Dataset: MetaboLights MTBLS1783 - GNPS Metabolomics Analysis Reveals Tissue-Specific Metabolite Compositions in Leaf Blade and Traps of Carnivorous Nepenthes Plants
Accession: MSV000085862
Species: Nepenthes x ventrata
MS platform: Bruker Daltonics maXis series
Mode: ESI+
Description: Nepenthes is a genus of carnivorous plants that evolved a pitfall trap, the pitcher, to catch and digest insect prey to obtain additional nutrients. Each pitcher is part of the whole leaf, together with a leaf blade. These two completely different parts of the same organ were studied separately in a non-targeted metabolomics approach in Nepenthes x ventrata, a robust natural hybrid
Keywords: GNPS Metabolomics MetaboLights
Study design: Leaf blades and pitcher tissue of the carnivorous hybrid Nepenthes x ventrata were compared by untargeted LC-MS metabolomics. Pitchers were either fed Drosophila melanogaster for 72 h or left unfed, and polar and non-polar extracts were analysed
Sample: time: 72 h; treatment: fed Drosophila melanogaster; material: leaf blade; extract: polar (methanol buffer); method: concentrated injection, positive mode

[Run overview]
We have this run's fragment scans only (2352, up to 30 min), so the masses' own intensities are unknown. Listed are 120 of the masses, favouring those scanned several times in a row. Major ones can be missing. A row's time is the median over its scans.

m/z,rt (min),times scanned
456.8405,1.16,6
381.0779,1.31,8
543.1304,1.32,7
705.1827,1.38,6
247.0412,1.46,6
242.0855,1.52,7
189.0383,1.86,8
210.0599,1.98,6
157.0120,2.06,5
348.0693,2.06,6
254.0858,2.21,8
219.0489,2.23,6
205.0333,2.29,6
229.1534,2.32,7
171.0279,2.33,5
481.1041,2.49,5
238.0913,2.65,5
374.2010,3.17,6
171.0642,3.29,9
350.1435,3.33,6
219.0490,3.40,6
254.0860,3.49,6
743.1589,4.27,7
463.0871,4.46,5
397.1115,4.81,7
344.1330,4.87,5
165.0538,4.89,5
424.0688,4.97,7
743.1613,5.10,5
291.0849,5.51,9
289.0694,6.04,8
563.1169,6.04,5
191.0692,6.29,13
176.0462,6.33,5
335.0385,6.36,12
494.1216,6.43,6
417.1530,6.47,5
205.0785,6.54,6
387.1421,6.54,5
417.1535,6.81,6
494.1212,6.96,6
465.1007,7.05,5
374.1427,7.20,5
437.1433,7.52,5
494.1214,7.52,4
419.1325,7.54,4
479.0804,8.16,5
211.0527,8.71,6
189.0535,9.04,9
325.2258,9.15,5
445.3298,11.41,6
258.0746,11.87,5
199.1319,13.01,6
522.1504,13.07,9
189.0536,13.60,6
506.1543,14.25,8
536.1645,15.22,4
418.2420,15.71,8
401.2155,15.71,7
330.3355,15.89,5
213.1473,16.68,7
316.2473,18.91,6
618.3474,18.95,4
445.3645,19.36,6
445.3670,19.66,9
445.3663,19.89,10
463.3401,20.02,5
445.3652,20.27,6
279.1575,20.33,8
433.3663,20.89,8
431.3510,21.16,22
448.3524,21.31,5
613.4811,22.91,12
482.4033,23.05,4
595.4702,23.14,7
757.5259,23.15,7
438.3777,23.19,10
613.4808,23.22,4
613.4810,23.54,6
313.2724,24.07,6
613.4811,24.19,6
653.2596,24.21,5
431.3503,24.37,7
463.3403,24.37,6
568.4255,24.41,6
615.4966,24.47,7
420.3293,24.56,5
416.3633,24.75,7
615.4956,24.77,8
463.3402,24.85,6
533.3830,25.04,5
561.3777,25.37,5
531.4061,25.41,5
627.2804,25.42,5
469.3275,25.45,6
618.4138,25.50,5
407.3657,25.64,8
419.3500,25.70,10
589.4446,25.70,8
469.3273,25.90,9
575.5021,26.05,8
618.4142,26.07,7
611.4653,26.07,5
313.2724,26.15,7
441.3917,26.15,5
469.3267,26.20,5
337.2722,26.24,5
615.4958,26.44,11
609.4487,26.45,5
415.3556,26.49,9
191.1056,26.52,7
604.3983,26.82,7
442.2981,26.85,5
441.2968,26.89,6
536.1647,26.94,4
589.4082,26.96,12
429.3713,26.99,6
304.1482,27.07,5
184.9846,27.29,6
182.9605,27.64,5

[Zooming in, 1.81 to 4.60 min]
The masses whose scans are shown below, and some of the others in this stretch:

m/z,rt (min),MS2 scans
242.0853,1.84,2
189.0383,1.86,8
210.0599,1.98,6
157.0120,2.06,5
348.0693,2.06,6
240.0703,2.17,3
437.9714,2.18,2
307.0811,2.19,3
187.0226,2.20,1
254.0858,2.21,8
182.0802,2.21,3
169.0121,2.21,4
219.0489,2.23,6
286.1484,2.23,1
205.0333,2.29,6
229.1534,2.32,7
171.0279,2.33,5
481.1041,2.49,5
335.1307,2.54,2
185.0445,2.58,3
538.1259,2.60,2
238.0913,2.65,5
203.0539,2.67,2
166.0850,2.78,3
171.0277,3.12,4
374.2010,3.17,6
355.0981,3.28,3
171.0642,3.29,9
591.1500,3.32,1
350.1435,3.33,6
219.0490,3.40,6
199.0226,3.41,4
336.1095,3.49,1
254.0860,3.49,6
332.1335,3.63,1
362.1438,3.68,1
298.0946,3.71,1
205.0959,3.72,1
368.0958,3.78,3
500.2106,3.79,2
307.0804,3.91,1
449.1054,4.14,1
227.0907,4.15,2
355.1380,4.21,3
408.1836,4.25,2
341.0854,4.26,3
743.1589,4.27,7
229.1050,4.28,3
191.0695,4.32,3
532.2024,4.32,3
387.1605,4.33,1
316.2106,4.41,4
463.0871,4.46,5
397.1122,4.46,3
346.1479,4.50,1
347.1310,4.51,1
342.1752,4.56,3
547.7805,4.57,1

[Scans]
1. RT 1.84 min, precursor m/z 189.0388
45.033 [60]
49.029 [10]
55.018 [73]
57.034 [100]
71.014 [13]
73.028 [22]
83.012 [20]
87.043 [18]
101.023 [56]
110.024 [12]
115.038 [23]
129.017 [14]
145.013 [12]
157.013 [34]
The ion is C7H9O6+. Estimated probability 1.00.
Annotated peaks:
45.033 C2H5O+
49.029 CH5O2+
55.018 C3H3O+
57.034 C3H5O+
73.028 C3H5O2+
83.012 C4H3O2+
87.043 C4H7O2+
101.023 C4H5O3+ (loss of C3H4O3)
115.038 C5H7O3+ (loss of C2H2O3)
129.017 C5H5O4+ (loss of C2H4O2)
145.013 C5H5O5+ (loss of C2H4O)
157.013 C6H5O5+ (loss of CH4O)

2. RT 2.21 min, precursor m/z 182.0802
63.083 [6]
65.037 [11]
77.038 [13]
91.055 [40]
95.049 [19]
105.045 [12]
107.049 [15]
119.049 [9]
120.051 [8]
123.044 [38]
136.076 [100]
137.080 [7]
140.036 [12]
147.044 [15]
C9H11NO3, [M+H]+: Tyrosine or an isomer (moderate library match). NC(Cc1ccc(O)cc1)C(=O)O Alternative with the same formula: 3-Hydroxyphenylalanine (NC(Cc1cccc(O)c1)C(=O)O).
Annotated peaks:
77.038 C6H5+
91.055 C7H7+ (loss of C2H5NO3)
95.049 C6H7O+ (loss of C3H5NO2)
107.049 C7H7O+ (loss of C2H5NO2)
119.049 C8H7O+ (loss of CH5NO2)
123.044 C7H7O2+ (loss of C2H5NO)
136.076 C8H10NO+ (loss of CH2O2)
147.044 C9H7O2+ (loss of H2O + NH3)

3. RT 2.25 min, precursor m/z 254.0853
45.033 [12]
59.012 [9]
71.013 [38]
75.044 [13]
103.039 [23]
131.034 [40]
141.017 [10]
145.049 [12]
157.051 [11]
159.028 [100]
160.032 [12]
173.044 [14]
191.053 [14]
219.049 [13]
Likely formula C8H12O8 ([M+NH4]+, ion C8H16NO8+). Estimated probability 0.97.
Ranked candidates for C8H12O8 [M+NH4]+:
COC(=O)C(O)C(O)(CC(=O)O)C(=O)OC 0.11
COC(=O)C1OC(O)C(O)OC1C(=O)OC (in silico) 0.04
something else 0.85
Annotated peaks:
45.033 C2H5O+
59.012 C2H3O2+
71.013 C3H3O2+
75.044 C3H7O2+
103.039 C4H7O3+
131.034 C5H7O4+
141.017 C6H5O4+
145.049 C6H9O4+
159.028 C6H7O5+
173.044 C7H9O5+
219.049 C8H11O7+ (loss of H2O + NH3)

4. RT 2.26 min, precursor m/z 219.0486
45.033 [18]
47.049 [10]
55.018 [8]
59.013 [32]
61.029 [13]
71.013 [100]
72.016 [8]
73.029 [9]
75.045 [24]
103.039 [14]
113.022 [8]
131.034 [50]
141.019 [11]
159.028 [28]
Comes out with scan 3, and together they fit one molecule, C8H12O8, as [M+NH4]+ there and [M+H-H2O]+ here. The ion is then C8H11O7+.
Ranked candidates for C8H10O7 [M+H]+:
dimethyl (2S,3S)-3-hydroxy-5-oxooxolane-2,3-dicarboxylate, COC(=O)C1OC(=O)CC1(O)C(=O)OC (in silico) 0.07
COC(=O)C(O)C1OC(=O)C(OC)=C1O (in silico) 0.03
something else 0.90
Annotated peaks:
45.033 C2H5O+
47.049 C2H7O+
55.018 C3H3O+
59.013 C2H3O2+
61.029 C2H5O2+
71.013 C3H3O2+
73.029 C3H5O2+
103.039 C4H7O3+
113.022 C5H5O3+
131.034 C5H7O4+ (loss of C3H4O3)
159.028 C6H7O5+ (loss of C2H4O2)

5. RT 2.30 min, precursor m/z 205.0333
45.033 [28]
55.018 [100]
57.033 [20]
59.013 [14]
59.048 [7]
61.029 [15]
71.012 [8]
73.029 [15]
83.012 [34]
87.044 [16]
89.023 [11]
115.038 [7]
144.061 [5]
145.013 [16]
The ion is C7H9O7+. Estimated probability 0.95.
Annotated peaks:
45.033 C2H5O+
55.018 C3H3O+
57.033 C3H5O+
59.013 C2H3O2+
61.029 C2H5O2+
71.012 C3H3O2+
83.012 C4H3O2+
87.044 C4H7O2+
89.023 C3H5O3+
145.013 C5H5O5+ (loss of C2H4O2)

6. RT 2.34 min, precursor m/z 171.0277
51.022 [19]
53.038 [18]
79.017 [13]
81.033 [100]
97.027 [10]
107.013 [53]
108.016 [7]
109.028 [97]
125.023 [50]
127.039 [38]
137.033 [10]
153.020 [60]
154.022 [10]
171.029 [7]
C7H6O5, seen as [M+H]+; assigned to Gallic acid, O=C(O)c1cc(O)c(O)c(O)c1. Estimated probability 0.96. Class: Benzene and substituted derivatives.
Ranked candidates for C7H6O5 [M+H]+:
Gallic acid, O=C(O)c1cc(O)c(O)c(O)c1 0.96
something else 0.04
Annotated peaks:
51.022 C4H3+
53.038 C4H5+
79.017 C5H3O+ (loss of C2H4O4)
81.033 C5H5O+ (loss of C2H2O4)
109.028 C6H5O2+ (loss of CH2O3)
125.023 C6H5O3+ (loss of CH2O2)
127.039 C6H7O3+ (loss of CO2)
171.029 C7H7O5+ precursor

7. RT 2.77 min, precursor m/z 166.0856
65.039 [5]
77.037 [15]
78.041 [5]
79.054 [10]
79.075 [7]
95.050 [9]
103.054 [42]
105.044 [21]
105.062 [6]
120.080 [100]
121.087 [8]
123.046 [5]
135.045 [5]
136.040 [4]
Likely formula C9H11NO2 ([M+H]+, ion C9H12NO2+). Estimated probability 0.92.
Ranked candidates for C9H11NO2 [M+H]+:
Phenylalanine, NC(Cc1ccccc1)C(=O)O 0.19
2-(3-aminophenyl)propanoic Acid, CC(C(=O)O)c1cccc(N)c1 0.04
something else 0.77
Annotated peaks:
65.039 C5H5+
79.054 C6H7+ (loss of C3H5NO2)
95.050 C6H7O+ (loss of C3H5NO)
103.054 C8H7+ (loss of CH5NO2)
120.080 C8H10N+ (loss of CH2O2)
135.045 C8H7O2+ (loss of CH5N)
136.040 C7H6NO2+ (loss of C2H6)

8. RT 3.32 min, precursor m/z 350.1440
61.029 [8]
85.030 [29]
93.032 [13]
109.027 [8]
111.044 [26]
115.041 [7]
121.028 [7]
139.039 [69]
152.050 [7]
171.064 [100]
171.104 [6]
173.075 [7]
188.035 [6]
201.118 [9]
The ion is C14H24NO9+. A better scan would help confirm this.

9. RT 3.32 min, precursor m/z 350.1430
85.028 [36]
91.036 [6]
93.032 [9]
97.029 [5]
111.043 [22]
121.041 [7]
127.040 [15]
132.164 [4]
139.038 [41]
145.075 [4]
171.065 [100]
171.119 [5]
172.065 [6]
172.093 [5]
Likely formula C14H20O9 ([M+NH4]+, ion C14H24NO9+). A better scan would help confirm this. Estimated probability 0.84.
Ranked candidates for C14H20O9 [M+NH4]+:
Koaburaside, COc1cc(OC2OC(CO)C(O)C(O)C2O)cc(OC)c1O 0.28
COc1ccc(O)c(OC2OC(CO)C(O)C(O)C2O)c1OC 0.11
COc1cc(OC2OC(CO)C(O)C(O)C2O)cc(O)c1OC 0.08
COc1cccc(OOC2OC(CO)C(O)C(O)C2O)c1OC 0.03
something else 0.50
Annotated peaks:
85.028 C4H5O2+
97.029 C5H5O2+
111.043 C6H7O2+
127.040 C6H7O3+
171.065 C8H11O4+

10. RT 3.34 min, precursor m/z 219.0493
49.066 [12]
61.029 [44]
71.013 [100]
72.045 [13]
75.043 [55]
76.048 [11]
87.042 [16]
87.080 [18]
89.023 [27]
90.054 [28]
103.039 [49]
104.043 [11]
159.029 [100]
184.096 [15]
Likely formula C8H10O7 ([M+H]+, ion C8H11O7+). Estimated probability 0.84.
Annotated peaks:
61.029 C2H5O2+
71.013 C3H3O2+
75.043 C3H7O2+
87.080 C5H11O+
89.023 C3H5O3+
103.039 C4H7O3+
159.029 C6H7O5+ (loss of C2H4O2)

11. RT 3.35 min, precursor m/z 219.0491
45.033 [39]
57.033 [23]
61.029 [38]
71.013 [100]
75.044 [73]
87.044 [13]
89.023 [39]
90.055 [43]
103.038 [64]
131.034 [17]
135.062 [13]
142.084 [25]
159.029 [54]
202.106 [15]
Likely formula C8H10O7 ([M+H]+, ion C8H11O7+). Estimated probability 0.83.
Annotated peaks:
45.033 C2H5O+
57.033 C3H5O+
61.029 C2H5O2+
71.013 C3H3O2+
75.044 C3H7O2+
87.044 C4H7O2+
89.023 C3H5O3+
103.038 C4H7O3+
131.034 C5H7O4+ (loss of C3H4O3)
159.029 C6H7O5+ (loss of C2H4O2)

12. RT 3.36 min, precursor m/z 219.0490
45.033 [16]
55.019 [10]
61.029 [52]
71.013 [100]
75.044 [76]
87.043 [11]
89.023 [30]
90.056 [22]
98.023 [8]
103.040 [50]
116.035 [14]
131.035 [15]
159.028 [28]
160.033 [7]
Likely formula C8H10O7 ([M+H]+, ion C8H11O7+). Estimated probability 0.86.
Annotated peaks:
45.033 C2H5O+
55.019 C3H3O+
61.029 C2H5O2+
71.013 C3H3O2+
75.044 C3H7O2+
87.043 C4H7O2+
89.023 C3H5O3+
103.040 C4H7O3+
159.028 C6H7O5+ (loss of C2H4O2)

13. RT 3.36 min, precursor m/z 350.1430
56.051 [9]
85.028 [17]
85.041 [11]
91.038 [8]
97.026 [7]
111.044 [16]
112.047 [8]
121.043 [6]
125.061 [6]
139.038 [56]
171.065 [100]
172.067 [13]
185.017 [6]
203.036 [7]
Likely formula C14H20O9 ([M+NH4]+, ion C14H24NO9+). A better scan would help confirm this. Estimated probability 0.84.
Ranked candidates for C14H20O9 [M+NH4]+:
Koaburaside, COc1cc(OC2OC(CO)C(O)C(O)C2O)cc(OC)c1O 0.28
COc1ccc(O)c(OC2OC(CO)C(O)C(O)C2O)c1OC 0.11
COc1cc(OC2OC(CO)C(O)C(O)C2O)cc(O)c1OC 0.08
COc1cccc(OOC2OC(CO)C(O)C(O)C2O)c1OC 0.03
something else 0.50
Annotated peaks:
85.028 C4H5O2+
111.044 C6H7O2+
139.038 C7H7O3+
171.065 C8H11O4+

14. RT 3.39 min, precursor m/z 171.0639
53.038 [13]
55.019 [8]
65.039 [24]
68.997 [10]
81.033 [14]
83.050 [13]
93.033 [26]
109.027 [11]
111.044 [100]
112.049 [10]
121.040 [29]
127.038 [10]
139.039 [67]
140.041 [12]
The ion is C8H11O4+. Estimated probability 1.00. Class: Phenols. Possibly formed in the source.
Annotated peaks:
53.038 C4H5+
65.039 C5H5+
68.997 C3HO2+
81.033 C5H5O+ (loss of C3H6O3)
93.033 C6H5O+ (loss of C2H6O3)
109.027 C6H5O2+ (loss of C2H6O2)
111.044 C6H7O2+ (loss of C2H4O2)
127.038 C6H7O3+ (loss of C2H4O)
139.039 C7H7O3+ (loss of CH4O)

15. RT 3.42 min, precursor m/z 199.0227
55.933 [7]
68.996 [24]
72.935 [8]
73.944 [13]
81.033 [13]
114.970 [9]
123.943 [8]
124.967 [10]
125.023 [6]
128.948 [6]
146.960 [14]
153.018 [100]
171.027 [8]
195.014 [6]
Likely formula C8H6O6 ([M+H]+, ion C8H7O6+). Estimated probability 0.88.
Annotated peaks:
68.996 C3HO2+
81.033 C5H5O+
125.023 C6H5O3+ (loss of C2H2O3)
153.018 C7H5O4+ (loss of CH2O2)

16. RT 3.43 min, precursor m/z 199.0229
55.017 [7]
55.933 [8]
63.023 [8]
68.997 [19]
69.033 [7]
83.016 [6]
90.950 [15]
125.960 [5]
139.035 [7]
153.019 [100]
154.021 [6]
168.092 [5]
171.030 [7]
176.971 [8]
Likely formula C8H6O6 ([M+H]+, ion C8H7O6+). Estimated probability 0.89.
Ranked candidates for C8H6O6 [M+H]+:
2,2,5,7-tetrahydroxy-1-benzofuran-3-one, O=C1c2cc(O)cc(O)c2OC1(O)O 0.12
1,4-benzodioxine-2,3,5,6-tetrol, OC1=C(O)Oc2c(ccc(O)c2O)O1 0.04
something else 0.84
Annotated peaks:
55.017 C3H3O+
63.023 C5H3+
68.997 C3HO2+
69.033 C4H5O+
153.019 C7H5O4+ (loss of CH2O2)

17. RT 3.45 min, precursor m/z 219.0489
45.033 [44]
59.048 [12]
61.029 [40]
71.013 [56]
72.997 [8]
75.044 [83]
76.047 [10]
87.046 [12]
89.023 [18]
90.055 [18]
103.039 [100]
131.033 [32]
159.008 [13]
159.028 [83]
Likely formula C8H10O7 ([M+H]+, ion C8H11O7+). Estimated probability 0.86.
Annotated peaks:
45.033 C2H5O+
59.048 C3H7O+
61.029 C2H5O2+
71.013 C3H3O2+
75.044 C3H7O2+
89.023 C3H5O3+
103.039 C4H7O3+
131.033 C5H7O4+ (loss of C3H4O3)
159.028 C6H7O5+ (loss of C2H4O2)

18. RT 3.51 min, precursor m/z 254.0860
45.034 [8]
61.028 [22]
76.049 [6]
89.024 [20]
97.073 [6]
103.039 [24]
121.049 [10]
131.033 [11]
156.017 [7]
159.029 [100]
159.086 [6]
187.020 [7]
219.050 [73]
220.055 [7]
Likely formula C8H12O8 ([M+NH4]+, ion C8H16NO8+). Estimated probability 0.94.
Ranked candidates for C8H12O8 [M+NH4]+:
COC(=O)C(O)C(O)(C(=O)OC)C(=O)OC (in silico) 0.13
COC(=O)C(O)C(O)(CC(=O)O)C(=O)OC 0.09
something else 0.78
Annotated peaks:
45.034 C2H5O+
61.028 C2H5O2+
89.024 C3H5O3+
103.039 C4H7O3+
121.049 C4H9O4+
131.033 C5H7O4+
159.029 C6H7O5+
219.050 C8H11O7+ (loss of H2O + NH3)

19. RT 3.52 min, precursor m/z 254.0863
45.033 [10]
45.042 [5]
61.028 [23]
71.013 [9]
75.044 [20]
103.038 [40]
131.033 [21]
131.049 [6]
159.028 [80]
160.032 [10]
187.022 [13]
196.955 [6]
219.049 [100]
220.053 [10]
Best ion formula, uncertain: C8H16NO8+. A better scan would help confirm this. Estimated probability 0.84.
Annotated peaks:
45.033 C2H5O+
61.028 C2H5O2+
71.013 C3H3O2+
75.044 C3H7O2+
103.038 C4H7O3+
159.028 C6H7O5+
187.022 C7H7O6+
219.049 C8H11O7+ (loss of H2O + NH3)

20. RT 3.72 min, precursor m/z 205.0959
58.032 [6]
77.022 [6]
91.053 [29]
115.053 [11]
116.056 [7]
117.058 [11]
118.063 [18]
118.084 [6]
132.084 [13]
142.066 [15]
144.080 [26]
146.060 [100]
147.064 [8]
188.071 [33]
Likely formula C11H12N2O2 ([M+H]+, ion C11H13N2O2+). Estimated probability 1.00. Class: Indoles and derivatives.
Annotated peaks:
91.053 C7H7+
115.053 C9H7+ (loss of C2H6N2O2)
117.058 C8H7N+•
142.066 C10H8N+ (loss of CH5NO2)
144.080 C10H10N+ (loss of CH3NO2)
146.060 C9H8NO+ (loss of C2H5NO)
188.071 C11H10NO2+ (loss of NH3)

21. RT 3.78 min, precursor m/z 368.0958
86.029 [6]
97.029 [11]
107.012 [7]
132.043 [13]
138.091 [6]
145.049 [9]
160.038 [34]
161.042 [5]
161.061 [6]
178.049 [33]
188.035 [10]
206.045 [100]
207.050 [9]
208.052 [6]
The ion is C16H18NO9+. A better scan would help confirm this.

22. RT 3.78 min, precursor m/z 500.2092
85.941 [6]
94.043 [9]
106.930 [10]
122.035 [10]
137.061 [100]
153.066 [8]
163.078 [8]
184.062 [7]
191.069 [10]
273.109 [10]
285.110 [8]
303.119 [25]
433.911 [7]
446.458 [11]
Best ion formula, uncertain: C23H34NO11+. A better scan would help confirm this.

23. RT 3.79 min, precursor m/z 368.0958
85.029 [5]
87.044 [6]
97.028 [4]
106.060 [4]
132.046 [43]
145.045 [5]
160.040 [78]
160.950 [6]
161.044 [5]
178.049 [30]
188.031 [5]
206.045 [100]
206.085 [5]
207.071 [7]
Likely formula C16H17NO9 ([M+H]+, ion C16H18NO9+). A better scan would help confirm this. Estimated probability 0.91.
Ranked candidates for C16H17NO9 [M+H]+:
Xanthurenate-8-O-glucoside, O=C(O)c1cc(O)c2cccc(OC3OC(CO)C(O)C(O)C3O)c2n1 0.17
O=C(O)c1cc(OC2OC(CO)C(O)C(O)C2O)c2cccc(O)c2n1 0.03
something else 0.80
Annotated peaks:
85.029 C4H5O2+
87.044 C4H7O2+
97.028 C5H5O2+
160.040 C9H6NO2+
206.045 C10H8NO4+

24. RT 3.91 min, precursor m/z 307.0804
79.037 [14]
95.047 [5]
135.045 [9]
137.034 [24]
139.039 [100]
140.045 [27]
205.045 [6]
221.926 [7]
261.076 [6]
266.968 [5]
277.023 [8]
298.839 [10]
Likely formula C15H14O7 ([M+H]+, ion C15H15O7+). Estimated probability 0.80.
Ranked candidates for C15H14O7 [M+H]+:
Epigallocatechin, Oc1cc(O)c2c(c1)OC(c1cc(O)c(O)c(O)c1)C(O)C2 0.19
something else 0.81
Annotated peaks:
139.039 C7H7O3+
261.076 C14H13O5+ (loss of CH2O2)

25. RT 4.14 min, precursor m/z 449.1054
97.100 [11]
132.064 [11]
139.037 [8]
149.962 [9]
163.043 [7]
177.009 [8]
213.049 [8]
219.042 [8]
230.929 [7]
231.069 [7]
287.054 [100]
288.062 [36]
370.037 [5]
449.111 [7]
The ion is C21H21O11+. Estimated probability 1.00. Class: Flavonoids.
Annotated peaks:
287.054 C15H11O6+
288.062 C15H12O6+•
449.111 C21H21O11+ precursor

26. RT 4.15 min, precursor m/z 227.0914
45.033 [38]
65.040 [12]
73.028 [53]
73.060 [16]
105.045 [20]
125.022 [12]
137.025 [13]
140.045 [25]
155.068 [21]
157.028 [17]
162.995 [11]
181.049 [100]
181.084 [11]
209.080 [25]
The ion is C11H15O5+. A better scan would help confirm this. Estimated probability 0.95.
Ranked candidates for C11H14O5 [M+H]+:
COc1cc(C(=O)CCO)cc(OC)c1O 0.31
something else 0.69
Annotated peaks:
45.033 C2H5O+
73.028 C3H5O2+
181.049 C9H9O4+ (loss of C2H6O)
209.080 C11H13O4+ (loss of H2O)

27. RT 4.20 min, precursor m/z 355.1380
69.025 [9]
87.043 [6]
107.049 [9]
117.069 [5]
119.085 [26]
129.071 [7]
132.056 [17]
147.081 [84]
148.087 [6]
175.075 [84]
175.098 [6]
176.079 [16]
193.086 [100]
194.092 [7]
Likely formula C17H22O8 ([M+H]+, ion C17H23O8+). Estimated probability 0.82.
Ranked candidates for C17H22O8 [M+H]+:
CC1CC(=O)c2c(O)cccc2C1OC1OC(CO)C(O)C(O)C1O 0.10
Cc1ccc(OC2OC(CO)C(O)C(O)C2O)c2c1CC(C)OC2=O (in silico) 0.03
something else 0.87
Annotated peaks:
87.043 C4H7O2+
107.049 C7H7O+
117.069 C9H9+
119.085 C9H11+
132.056 C9H8O+•
147.081 C10H11O+
175.075 C11H11O2+
193.086 C11H13O3+

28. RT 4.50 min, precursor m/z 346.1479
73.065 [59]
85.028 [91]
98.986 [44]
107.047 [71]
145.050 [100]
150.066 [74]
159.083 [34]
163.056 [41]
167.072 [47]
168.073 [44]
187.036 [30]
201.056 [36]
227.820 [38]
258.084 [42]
Best ion formula, uncertain: C15H24NO8+. Much of the strong signal is not assigned to this ion.

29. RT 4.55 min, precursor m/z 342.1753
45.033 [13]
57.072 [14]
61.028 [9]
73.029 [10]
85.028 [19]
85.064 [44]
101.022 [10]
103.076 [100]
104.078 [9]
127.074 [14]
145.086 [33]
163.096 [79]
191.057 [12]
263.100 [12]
Likely formula C13H24O9 ([M+NH4]+, ion C13H28NO9+). Estimated probability 0.95. Class: Fatty Acyls.
Annotated peaks:
45.033 C2H5O+
61.028 C2H5O2+
73.029 C3H5O2+
85.028 C4H5O2+
85.064 C5H9O+
103.076 C5H11O2+
127.074 C7H11O2+
145.086 C7H13O3+
163.096 C7H15O4+

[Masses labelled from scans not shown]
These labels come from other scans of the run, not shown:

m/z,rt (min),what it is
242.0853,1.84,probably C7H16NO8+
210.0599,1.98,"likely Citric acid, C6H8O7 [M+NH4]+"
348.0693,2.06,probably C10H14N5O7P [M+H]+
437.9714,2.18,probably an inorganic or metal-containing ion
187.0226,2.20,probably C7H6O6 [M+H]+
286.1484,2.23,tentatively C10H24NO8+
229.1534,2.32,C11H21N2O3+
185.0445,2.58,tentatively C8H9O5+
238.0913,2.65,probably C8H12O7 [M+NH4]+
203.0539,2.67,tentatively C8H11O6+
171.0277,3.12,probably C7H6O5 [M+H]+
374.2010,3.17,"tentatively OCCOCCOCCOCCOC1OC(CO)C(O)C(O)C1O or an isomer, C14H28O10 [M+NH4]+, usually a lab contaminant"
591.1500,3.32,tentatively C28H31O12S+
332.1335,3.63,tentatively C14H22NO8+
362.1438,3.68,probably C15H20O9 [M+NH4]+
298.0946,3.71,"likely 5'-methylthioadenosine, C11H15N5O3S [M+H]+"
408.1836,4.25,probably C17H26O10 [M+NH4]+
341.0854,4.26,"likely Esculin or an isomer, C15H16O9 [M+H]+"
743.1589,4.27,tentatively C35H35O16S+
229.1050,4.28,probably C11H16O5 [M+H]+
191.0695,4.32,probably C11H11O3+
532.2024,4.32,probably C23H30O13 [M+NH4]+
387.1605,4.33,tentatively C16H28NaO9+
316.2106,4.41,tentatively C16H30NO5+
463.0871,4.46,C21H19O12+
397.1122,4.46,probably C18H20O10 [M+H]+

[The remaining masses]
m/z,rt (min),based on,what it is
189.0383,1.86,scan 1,C7H9O6+
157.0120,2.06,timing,probably [M+H-2H2O]+ of the molecule that gives 210.0599 (likely Citric acid)
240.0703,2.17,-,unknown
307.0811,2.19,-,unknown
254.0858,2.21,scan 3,probably C8H12O8 [M+NH4]+
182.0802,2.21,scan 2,"tentatively Tyrosine or an isomer, C9H11NO3 [M+H]+"
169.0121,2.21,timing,probably [M+H-H2O]+ of the molecule that gives 187.0226 (C7H6O6)
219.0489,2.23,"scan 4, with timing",probably [M+H-H2O]+ of the molecule that gives 254.0858 (C8H12O8)
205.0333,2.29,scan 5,C7H9O7+
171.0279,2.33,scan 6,"Gallic acid, C7H6O5 [M+H]+"
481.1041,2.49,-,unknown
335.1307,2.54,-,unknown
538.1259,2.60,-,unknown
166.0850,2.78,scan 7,probably C9H11NO2 [M+H]+
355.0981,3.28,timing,probably [M+Na]+ of the molecule that gives 350.1435 (C14H20O9)
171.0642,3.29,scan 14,C8H11O4+
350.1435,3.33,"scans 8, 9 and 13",probably C14H20O9 [M+NH4]+
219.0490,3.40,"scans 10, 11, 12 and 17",probably C8H10O7 [M+H]+
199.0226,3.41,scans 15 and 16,probably C8H6O6 [M+H]+
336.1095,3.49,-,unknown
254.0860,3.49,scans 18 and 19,probably C8H12O8 [M+NH4]+
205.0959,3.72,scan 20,probably C11H12N2O2 [M+H]+
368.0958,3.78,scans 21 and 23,probably C16H17NO9 [M+H]+
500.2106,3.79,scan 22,tentatively C23H34NO11+
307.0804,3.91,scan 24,probably C15H14O7 [M+H]+
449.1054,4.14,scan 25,C21H21O11+
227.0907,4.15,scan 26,probably C11H15O5+
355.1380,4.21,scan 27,probably C17H22O8 [M+H]+
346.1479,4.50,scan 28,tentatively C15H24NO8+ (the spectrum may be mixed)
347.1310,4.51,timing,probably [M+Na]+ of the molecule that gives 342.1752 (C13H24O9)
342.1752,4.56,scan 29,probably C13H24O9 [M+NH4]+
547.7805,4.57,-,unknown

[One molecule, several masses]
- At 1.98 min, 2 masses probably come from one molecule, likely Citric acid (C6H8O7): 210.0599 [M+NH4]+ and 157.0120 [M+H-2H2O]+.
- At 2.20 min, 2 masses probably come from one molecule, C7H6O6: 187.0226 [M+H]+ and 169.0121 [M+H-H2O]+.
- At 2.21 min, 2 masses probably come from one molecule, C8H12O8: 254.0858 [M+NH4]+ and 219.0489 [M+H-H2O]+.
- At 3.33 min, 2 masses probably come from one molecule, C14H20O9: 350.1435 [M+NH4]+ and 355.0981 [M+Na]+.
- At 4.56 min, 2 masses probably come from one molecule, C13H24O9: 342.1752 [M+NH4]+ and 347.1310 [M+Na]+.